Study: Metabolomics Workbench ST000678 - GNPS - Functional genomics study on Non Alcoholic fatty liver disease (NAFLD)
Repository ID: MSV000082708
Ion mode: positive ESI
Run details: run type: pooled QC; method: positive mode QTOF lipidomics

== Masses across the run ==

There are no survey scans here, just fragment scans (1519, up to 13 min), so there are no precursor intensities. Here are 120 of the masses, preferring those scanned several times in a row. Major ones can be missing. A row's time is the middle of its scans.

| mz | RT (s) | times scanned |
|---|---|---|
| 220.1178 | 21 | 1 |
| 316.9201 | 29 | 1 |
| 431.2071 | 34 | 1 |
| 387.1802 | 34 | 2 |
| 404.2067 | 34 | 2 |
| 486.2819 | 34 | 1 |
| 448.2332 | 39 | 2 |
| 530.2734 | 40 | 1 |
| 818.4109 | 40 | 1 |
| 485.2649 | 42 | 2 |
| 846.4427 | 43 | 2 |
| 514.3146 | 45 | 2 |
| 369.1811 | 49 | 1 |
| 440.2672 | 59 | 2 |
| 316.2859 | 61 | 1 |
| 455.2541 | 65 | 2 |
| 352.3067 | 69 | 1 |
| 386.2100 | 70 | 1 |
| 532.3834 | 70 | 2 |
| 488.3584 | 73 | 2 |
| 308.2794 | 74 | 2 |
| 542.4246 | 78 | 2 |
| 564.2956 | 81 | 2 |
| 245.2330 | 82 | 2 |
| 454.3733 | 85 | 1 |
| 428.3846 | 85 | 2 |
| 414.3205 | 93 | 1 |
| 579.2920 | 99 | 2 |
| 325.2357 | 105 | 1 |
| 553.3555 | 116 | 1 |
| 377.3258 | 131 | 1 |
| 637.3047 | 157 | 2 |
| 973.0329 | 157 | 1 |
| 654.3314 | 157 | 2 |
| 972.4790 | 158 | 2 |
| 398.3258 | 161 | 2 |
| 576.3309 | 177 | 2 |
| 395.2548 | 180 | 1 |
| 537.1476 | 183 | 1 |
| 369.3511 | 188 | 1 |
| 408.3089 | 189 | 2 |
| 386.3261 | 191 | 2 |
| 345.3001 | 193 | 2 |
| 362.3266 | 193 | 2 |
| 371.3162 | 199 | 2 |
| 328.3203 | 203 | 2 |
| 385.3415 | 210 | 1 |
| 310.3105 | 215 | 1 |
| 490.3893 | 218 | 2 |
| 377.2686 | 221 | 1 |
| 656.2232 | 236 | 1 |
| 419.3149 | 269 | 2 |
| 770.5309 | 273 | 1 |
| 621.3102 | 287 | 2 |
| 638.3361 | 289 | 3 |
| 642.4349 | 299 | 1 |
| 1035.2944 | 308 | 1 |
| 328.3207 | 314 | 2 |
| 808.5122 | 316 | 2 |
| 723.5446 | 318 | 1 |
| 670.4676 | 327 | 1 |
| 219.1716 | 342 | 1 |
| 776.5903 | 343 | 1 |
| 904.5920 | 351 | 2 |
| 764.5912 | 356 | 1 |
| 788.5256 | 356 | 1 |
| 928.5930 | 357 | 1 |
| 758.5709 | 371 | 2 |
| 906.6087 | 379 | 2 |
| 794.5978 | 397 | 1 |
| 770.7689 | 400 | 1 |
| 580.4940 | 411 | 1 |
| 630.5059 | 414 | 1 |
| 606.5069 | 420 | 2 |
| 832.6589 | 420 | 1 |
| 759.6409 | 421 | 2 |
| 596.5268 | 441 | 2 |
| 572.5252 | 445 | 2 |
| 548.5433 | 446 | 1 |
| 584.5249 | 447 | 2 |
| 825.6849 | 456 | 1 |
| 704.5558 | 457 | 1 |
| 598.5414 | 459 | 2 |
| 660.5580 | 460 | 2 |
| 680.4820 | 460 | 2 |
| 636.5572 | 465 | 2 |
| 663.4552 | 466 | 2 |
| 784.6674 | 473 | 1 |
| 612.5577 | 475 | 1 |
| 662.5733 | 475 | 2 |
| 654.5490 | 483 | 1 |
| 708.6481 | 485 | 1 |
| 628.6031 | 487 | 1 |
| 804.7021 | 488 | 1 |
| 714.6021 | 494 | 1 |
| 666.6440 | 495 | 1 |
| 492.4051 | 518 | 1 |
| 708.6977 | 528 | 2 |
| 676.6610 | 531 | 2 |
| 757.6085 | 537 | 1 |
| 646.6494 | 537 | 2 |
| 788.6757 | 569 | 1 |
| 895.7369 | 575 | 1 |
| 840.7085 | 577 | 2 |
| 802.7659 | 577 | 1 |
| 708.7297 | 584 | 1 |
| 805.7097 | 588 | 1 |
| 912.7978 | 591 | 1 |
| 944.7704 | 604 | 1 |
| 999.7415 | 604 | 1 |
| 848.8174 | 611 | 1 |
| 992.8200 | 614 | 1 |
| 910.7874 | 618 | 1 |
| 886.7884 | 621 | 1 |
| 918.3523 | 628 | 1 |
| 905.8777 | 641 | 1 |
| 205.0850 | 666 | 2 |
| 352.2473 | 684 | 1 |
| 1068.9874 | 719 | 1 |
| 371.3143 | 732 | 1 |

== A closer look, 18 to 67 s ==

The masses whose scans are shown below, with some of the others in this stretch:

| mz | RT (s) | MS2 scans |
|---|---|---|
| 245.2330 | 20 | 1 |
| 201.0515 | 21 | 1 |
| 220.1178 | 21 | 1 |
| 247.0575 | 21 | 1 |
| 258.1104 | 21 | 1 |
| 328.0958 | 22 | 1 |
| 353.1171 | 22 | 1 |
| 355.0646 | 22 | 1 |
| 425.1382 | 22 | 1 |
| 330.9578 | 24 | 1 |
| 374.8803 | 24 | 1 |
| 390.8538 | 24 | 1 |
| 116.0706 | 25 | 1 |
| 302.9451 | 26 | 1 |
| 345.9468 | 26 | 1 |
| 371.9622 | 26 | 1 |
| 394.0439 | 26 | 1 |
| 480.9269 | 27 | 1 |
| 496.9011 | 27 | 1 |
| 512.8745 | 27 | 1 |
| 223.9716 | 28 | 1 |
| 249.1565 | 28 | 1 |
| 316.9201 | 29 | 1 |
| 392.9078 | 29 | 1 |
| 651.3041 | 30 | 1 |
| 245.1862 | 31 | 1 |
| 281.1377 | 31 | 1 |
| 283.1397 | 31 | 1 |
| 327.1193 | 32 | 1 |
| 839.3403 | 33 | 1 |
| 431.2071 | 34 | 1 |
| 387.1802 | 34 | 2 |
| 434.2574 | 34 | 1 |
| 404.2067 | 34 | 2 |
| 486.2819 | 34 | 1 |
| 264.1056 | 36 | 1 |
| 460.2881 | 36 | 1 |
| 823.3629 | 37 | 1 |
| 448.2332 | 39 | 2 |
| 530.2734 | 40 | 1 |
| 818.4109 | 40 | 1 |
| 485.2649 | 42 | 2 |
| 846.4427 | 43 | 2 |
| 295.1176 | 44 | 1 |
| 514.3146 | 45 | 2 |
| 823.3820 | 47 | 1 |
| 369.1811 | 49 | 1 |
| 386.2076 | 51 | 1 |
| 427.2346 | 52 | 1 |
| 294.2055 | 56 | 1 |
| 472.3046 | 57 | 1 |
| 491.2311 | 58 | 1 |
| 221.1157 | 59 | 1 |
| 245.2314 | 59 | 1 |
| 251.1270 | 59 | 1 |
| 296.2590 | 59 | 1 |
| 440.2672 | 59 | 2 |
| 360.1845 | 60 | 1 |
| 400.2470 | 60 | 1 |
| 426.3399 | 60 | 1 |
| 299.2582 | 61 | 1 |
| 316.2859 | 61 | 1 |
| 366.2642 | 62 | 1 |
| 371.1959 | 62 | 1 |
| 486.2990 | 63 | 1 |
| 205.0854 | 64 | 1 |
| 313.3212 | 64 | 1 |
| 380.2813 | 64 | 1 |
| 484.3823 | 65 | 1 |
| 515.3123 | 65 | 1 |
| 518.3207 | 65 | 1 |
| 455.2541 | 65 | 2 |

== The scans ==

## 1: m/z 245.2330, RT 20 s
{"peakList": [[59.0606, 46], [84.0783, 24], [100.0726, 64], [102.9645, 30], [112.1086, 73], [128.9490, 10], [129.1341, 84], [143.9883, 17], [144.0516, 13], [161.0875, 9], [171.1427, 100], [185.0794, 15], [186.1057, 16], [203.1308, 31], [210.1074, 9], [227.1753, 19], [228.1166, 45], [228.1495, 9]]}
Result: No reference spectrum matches. No formula scored well. Small ions: 59.0606 C2H7N2+.

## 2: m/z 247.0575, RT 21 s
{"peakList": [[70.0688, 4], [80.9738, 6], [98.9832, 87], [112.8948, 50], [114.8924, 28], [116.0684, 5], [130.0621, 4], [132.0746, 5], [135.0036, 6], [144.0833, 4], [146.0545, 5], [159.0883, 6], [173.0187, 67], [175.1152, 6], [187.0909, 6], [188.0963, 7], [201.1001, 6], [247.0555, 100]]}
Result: C6H16O8P+; most likely C6H15O8P as [M+H]+. No structure assigned.

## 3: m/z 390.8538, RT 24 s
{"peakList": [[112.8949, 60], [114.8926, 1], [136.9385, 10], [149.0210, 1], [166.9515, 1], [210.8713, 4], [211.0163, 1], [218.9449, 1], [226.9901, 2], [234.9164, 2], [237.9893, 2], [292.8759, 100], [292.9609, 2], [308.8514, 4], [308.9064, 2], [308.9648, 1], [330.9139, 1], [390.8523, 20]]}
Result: Reads as inorganic or metal-containing ion.

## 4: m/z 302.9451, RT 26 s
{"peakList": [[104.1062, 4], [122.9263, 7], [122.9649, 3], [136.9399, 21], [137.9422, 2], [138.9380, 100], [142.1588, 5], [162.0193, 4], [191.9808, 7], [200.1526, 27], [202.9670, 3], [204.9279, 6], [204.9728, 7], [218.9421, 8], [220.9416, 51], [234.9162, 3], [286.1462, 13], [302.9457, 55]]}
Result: Reads as inorganic or metal-containing ion.

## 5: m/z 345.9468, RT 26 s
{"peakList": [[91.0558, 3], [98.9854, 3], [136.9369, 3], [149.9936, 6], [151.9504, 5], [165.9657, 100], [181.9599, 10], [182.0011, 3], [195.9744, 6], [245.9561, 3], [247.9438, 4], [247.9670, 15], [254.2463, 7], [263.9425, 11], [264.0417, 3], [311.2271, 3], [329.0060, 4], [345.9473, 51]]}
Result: Reads as inorganic or metal-containing ion.

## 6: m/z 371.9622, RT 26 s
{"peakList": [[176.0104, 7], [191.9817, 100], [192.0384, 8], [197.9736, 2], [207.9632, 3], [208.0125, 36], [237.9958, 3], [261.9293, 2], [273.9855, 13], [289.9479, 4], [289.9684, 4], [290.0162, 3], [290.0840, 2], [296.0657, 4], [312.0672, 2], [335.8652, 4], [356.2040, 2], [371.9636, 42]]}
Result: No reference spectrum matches. Candidate ion formulas, none certain: C7H8N3O11P2+, score 0.11. Losses from the precursor: H3PO4 to 273.9855.

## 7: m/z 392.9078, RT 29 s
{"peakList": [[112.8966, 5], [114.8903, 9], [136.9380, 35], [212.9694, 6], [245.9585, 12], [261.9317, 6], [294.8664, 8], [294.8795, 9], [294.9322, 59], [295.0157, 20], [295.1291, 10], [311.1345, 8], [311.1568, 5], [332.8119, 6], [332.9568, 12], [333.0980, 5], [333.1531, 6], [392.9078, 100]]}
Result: Reads as inorganic or metal-containing ion. This scan alone may not settle the call.

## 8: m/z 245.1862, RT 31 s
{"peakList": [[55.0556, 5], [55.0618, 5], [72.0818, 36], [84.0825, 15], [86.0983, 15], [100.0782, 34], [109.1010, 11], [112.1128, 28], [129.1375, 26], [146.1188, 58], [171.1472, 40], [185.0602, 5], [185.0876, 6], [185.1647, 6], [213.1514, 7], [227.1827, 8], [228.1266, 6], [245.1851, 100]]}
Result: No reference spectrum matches. No formula scored well. Losses from the precursor: C2H4O2 to 185.1647. Small ions: 146.1188 C7H16NO2+, 129.1375 C7H17N2+, 112.1128 C7H14N+, 109.1010 C8H13+, 72.0818 C4H10N+.

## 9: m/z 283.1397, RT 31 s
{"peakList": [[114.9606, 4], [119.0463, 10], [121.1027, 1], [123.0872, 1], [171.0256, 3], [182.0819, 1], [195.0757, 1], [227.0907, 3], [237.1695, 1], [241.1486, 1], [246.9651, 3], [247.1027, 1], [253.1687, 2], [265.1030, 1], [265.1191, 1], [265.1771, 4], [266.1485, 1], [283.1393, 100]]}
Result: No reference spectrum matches. No formula scored well.

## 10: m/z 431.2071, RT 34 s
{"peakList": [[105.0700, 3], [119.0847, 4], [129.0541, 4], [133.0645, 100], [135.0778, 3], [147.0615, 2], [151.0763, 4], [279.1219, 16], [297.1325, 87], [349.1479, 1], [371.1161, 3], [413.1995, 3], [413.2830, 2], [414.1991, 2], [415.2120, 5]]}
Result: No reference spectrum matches. Candidate ion formulas, none certain: C25H27N4O3+, score 0.44.

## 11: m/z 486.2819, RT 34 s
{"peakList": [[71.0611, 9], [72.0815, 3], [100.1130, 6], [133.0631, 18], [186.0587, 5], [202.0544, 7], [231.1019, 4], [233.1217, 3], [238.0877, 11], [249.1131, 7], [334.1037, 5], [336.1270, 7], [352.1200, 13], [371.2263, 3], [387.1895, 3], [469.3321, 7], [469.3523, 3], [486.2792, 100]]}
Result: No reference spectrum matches. No formula scored well. Small ions: 100.1130 C6H14N+, 72.0815 C4H10N+, 71.0611 C3H7N2+.

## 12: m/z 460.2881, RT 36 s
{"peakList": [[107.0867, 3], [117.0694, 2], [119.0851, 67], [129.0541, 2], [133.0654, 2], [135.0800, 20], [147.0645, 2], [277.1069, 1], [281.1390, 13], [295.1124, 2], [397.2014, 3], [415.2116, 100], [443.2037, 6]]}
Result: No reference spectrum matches. Candidate ion formulas, none certain: C30H38NO3+, score 0.15. Small ions: 119.0851 C9H11+.

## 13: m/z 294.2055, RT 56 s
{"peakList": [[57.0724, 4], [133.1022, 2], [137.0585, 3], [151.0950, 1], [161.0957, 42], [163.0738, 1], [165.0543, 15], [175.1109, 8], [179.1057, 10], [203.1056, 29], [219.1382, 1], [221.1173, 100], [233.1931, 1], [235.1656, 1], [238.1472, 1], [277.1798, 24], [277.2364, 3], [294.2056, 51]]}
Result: Ion formula C17H28NO3+; adduct and structure open. Class: Benzene and substituted derivatives.
Peaks: 294.2056 C17H28NO3+ precursor; 277.1798 C17H25O3+ loss of NH3; 221.1173 C13H17O3+ loss of C4H11N; 179.1057 C11H15O2+; 175.1109 C12H15O+; 165.0543 C9H9O3+; 161.0957 C11H13O+

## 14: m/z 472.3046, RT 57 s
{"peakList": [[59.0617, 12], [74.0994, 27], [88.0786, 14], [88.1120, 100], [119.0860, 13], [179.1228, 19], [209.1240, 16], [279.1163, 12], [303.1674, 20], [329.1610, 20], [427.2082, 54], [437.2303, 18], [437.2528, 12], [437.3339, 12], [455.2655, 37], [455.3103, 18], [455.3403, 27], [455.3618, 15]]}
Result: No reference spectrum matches. No formula scored well. Small ions: 119.0860 C9H11+, 88.1120 C5H14N+.

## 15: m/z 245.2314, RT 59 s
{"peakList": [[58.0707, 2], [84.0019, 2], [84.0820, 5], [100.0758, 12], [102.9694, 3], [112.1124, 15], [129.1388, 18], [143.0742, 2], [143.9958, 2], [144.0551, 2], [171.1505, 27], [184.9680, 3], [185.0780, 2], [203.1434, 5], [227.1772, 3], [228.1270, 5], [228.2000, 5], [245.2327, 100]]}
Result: C12H29N4O+; most likely C12H28N4O as [M+H]+. No structure assigned.
Peaks: 245.2327 C12H29N4O+ precursor; 129.1388 C7H17N2+; 112.1124 C7H14N+; 100.0758 C5H10NO+; 84.0820 C5H10N+

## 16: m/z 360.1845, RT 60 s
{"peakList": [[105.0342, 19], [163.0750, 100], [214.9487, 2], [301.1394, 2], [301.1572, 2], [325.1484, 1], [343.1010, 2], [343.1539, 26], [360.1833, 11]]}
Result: [M+NH4]+ of C20H22O5; a weak lead is Di(propylene glycol) dibenzoate, CC(COCC(C)OC(=O)c1ccccc1)OC(=O)c1ccccc1 or something close to it.
Peaks: 360.1833 C20H26NO5+ precursor; 343.1539 C20H23O5+ loss of NH3; 163.0750 C10H11O2+; 105.0342 C7H5O+
Possible structures for C20H22O5 [M+NH4]+ (probability): Di(propylene glycol) dibenzoate, CC(COCC(C)OC(=O)c1ccccc1)OC(=O)c1ccccc1: 0.40; 3-(3-benzoyloxypropoxy)propyl benzoate, O=C(OCCCOCCCOC(=O)c1ccccc1)c1ccccc1: 0.08; 2-(2-benzoyloxypropoxy)propyl benzoate, CC(COC(=O)c1ccccc1)OCC(C)OC(=O)c1ccccc1: 0.04; 2-(1-benzoyloxypropan-2-yloxy)propyl benzoate, CC(COC(=O)c1ccccc1)OC(C)COC(=O)c1ccccc1: 0.03; none of these: 0.45

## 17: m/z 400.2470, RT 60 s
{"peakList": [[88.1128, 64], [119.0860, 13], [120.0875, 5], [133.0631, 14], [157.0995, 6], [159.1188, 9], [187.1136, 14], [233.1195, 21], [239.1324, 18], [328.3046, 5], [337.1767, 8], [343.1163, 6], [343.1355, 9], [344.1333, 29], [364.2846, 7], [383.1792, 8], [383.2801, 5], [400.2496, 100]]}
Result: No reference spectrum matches. No formula scored well. Small ions: 119.0860 C9H11+, 88.1128 C5H14N+.

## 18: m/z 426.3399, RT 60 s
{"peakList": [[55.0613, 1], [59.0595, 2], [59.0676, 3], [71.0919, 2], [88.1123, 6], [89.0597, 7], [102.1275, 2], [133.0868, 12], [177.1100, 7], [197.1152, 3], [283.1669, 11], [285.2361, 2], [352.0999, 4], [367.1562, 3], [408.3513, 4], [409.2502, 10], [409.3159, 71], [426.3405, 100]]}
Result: Best ion formula, uncertain: C21H48NO7+. This scan alone may not settle the call.
Peaks: 426.3405 C21H48NO7+ precursor; 409.3159 C21H45O7+ loss of NH3; 133.0868 C6H13O3+; 89.0597 C4H9O2+
Possible structures for C21H44O7 [M+NH4]+ (probability): CCCCCCCCCOCCOCCOCCOCCOCCOCCO: 0.37; none of these: 0.63

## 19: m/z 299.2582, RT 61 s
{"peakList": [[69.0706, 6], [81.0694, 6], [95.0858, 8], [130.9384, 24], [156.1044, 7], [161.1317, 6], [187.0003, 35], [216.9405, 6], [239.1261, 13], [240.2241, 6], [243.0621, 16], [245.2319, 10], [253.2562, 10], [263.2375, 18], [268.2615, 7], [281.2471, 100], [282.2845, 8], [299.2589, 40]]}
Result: Ion formula C18H35O3+; adduct and structure open. This scan alone may not settle the call.
Peaks: 299.2589 C18H35O3+ precursor; 281.2471 C18H33O2+ loss of H2O; 263.2375 C18H31O+ loss of 2 H2O; 161.1317 C12H17+; 95.0858 C7H11+; 81.0694 C6H9+; 69.0706 C5H9+
Possible structures for C18H34O3 [M+H]+ (probability): FA 18:1+1O, CCCCCCCCC1OC1CCCCCCCC(=O)O: 0.25; 10-Oxooctadecanoic acid, CCCCCCCCC(=O)CCCCCCCCC(=O)O: 0.07; 6-keto stearic acid, CCCCCCCCCCCCC(=O)CCCCC(=O)O: 0.03; none of these: 0.65

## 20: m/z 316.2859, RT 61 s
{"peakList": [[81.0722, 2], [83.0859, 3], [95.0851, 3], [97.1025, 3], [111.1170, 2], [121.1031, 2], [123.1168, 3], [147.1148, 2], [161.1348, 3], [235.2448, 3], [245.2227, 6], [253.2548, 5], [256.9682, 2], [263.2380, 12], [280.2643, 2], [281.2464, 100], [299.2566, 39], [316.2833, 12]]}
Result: C18H38NO3+; most likely C18H34O3 as [M+NH4]+. No structure assigned. Class: Fatty Acyls.
Peaks: 316.2833 C18H38NO3+ precursor; 299.2566 C18H35O3+ loss of NH3; 281.2464 C18H33O2+ loss of H2O + NH3; 263.2380 C18H31O+ loss of 2 H2O + NH3
Possible structures for C18H34O3 [M+NH4]+ (probability): 10-Oxooctadecanoic acid, CCCCCCCCC(=O)CCCCCCCCC(=O)O: 0.19; FA 18:1+1O, CCCCCCCCC1OC1CCCCCCCC(=O)O: 0.13; 9-Oxooctadecanoic acid, CCCCCCCCCC(=O)CCCCCCCC(=O)O: 0.10; 8-oxo-octadecanoic acid, CCCCCCCCCCC(=O)CCCCCCC(=O)O: 0.03; 12-Oxooctadecanoic acid, CCCCCCC(=O)CCCCCCCCCCC(=O)O: 0.03; none of these: 0.52

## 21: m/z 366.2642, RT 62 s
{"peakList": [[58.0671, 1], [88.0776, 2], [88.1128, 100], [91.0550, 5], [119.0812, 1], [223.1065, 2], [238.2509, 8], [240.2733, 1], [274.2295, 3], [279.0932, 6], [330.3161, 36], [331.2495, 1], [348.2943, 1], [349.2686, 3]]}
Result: Best ion formula, uncertain: C21H36NO4+.
Peaks: 238.2509 C16H32N+; 91.0550 C7H7+; 88.1128 C5H14N+

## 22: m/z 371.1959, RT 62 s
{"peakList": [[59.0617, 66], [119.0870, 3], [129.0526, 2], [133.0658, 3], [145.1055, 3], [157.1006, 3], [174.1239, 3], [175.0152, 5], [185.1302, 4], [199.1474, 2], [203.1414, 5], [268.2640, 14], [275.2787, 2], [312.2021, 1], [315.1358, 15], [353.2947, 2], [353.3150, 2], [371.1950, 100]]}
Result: Best ion formula, uncertain: C21H27N2O4+. This ion alone may not settle the call.

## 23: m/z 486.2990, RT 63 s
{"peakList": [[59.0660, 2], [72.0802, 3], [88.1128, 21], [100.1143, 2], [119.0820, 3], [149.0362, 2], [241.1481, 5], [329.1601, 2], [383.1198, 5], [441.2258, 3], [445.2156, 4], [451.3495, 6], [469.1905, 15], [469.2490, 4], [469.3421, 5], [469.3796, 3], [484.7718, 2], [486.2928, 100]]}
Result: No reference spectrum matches. No formula scored well. Small ions: 88.1128 C5H14N+, 72.0802 C4H10N+.

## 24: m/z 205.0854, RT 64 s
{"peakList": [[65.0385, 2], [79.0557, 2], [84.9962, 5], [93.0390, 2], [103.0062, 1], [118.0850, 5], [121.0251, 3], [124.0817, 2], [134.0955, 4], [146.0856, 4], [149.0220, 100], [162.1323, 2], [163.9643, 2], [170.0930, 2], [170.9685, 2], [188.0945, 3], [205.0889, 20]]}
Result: [M+H-H2O]+ of C12H14O4, probably Monobutyl phthalate, CCCCOC(=O)c1ccccc1C(=O)O. Class: Benzene and substituted derivatives. This scan alone may not settle the call.
Peaks: 149.0220 C8H5O3+ loss of C4H8
Possible structures for C12H14O4 [M+H-H2O]+ (probability): Monobutyl phthalate, CCCCOC(=O)c1ccccc1C(=O)O: 0.71; none of these: 0.29

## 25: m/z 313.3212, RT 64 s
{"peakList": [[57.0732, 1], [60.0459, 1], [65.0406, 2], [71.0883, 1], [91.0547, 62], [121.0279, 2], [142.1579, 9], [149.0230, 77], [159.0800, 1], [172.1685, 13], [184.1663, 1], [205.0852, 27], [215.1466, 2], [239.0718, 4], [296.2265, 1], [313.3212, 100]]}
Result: C19H41N2O+; most likely C19H40N2O as [M+H]+. No structure assigned.

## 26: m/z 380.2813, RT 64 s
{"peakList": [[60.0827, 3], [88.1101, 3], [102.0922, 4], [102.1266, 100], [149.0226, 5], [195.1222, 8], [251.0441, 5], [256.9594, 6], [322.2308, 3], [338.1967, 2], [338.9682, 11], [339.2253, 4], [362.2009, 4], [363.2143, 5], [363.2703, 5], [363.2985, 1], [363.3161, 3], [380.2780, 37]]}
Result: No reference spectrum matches. Candidate ion formulas, none certain: C22H38NO4+, score 0.11. Small ions: 102.1266 C6H16N+.

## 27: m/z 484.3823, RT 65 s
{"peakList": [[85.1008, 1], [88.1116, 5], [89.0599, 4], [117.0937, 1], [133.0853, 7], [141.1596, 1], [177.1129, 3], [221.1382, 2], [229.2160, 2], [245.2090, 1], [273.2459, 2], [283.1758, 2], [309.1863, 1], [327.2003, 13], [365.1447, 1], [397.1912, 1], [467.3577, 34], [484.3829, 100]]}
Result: [M+NH4]+ of C24H50O8; a weak lead is CCCCCCCCCCOCCOCCOCCOCCOCCOCCOCCO or something close to it. Class: Organooxygen compounds.
Peaks: 484.3829 C24H54NO8+ precursor; 467.3577 C24H51O8+ loss of NH3; 327.2003 C14H31O8+; 283.1758 C12H27O7+; 229.2160 C14H29O2+; 221.1382 C10H21O5+; 177.1129 C8H17O4+; 133.0853 C6H13O3+; 89.0599 C4H9O2+

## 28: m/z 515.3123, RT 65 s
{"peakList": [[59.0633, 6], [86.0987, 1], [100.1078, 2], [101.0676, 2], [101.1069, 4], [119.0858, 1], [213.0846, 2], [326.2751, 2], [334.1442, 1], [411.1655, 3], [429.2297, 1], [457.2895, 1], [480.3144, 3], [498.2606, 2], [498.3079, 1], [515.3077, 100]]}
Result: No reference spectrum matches. No formula scored well. Small ions: 119.0858 C9H11+, 101.1069 C5H13N2+.

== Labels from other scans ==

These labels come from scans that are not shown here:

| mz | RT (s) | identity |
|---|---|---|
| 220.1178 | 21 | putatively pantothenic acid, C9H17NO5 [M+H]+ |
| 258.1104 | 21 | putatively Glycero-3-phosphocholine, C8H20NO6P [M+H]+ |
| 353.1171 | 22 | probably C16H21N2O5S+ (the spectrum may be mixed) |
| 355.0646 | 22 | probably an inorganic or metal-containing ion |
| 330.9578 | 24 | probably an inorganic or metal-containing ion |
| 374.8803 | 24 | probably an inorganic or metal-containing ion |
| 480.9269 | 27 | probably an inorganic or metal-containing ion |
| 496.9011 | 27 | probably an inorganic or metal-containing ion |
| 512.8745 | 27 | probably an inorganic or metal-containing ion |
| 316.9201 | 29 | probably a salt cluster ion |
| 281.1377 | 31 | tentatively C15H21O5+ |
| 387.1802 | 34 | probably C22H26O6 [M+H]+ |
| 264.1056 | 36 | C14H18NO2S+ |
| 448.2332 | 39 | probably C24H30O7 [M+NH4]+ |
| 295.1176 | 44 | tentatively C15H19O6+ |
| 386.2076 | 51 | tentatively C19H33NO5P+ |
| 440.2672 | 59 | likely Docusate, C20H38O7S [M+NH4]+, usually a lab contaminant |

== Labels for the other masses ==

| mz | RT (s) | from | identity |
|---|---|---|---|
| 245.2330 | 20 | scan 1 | not assigned |
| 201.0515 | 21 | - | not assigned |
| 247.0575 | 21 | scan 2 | probably C6H15O8P [M+H]+ |
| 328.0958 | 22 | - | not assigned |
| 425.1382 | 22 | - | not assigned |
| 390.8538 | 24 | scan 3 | probably an inorganic or metal-containing ion |
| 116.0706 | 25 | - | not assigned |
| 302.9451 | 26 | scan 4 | probably an inorganic or metal-containing ion |
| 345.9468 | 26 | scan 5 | probably an inorganic or metal-containing ion |
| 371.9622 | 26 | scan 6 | not assigned |
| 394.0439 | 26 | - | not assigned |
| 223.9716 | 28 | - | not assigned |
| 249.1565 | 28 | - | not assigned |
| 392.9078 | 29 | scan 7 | probably an inorganic or metal-containing ion |
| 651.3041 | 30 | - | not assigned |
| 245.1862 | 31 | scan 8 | not assigned |
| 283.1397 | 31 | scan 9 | not assigned |
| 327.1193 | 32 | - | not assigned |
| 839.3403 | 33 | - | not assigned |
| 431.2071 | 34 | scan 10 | not assigned |
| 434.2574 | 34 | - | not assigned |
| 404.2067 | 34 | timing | probably [M+NH4]+ of the molecule that gives 387.1802 (C22H26O6) |
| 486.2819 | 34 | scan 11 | not assigned |
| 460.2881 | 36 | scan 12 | not assigned |
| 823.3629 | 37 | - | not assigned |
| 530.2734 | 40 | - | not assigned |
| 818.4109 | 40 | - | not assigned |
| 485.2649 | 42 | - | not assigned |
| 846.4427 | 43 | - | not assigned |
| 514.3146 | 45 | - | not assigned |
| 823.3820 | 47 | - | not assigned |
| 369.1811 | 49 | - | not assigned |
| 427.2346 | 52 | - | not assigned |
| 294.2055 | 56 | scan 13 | C17H28NO3+ |
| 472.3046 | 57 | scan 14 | not assigned |
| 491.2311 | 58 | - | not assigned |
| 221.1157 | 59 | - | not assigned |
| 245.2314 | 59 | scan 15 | probably C12H28N4O [M+H]+ |
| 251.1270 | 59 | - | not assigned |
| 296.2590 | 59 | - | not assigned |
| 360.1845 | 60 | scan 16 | tentatively Di(propylene glycol) dibenzoate or an isomer, C20H22O5 [M+NH4]+, usually a lab contaminant |
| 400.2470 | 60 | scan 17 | not assigned |
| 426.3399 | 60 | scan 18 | tentatively C21H48NO7+ |
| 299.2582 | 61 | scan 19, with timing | probably [M+H]+ of the molecule that gives 316.2859 (C18H34O3) |
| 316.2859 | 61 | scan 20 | probably C18H34O3 [M+NH4]+ |
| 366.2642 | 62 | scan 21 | tentatively C21H36NO4+ |
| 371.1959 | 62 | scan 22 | tentatively C21H27N2O4+ |
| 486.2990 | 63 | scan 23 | not assigned |
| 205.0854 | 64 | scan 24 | likely Monobutyl phthalate, C12H14O4 [M+H-H2O]+, usually a lab contaminant |
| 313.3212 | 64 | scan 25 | probably C19H40N2O [M+H]+ |
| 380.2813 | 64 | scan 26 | not assigned |
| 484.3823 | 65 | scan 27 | tentatively CCCCCCCCCCOCCOCCOCCOCCOCCOCCOCCO or an isomer, C24H50O8 [M+NH4]+, usually a lab contaminant |
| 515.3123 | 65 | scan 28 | not assigned |
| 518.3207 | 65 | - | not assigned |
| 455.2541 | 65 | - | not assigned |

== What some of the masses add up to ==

- At 34 s, 2 masses probably come from one molecule, C22H26O6: 387.1802 [M+H]+ and 404.2067 [M+NH4]+.
- At 61 s, 2 masses probably come from one molecule, C18H34O3: 316.2859 [M+NH4]+ and 299.2582 [M+H]+.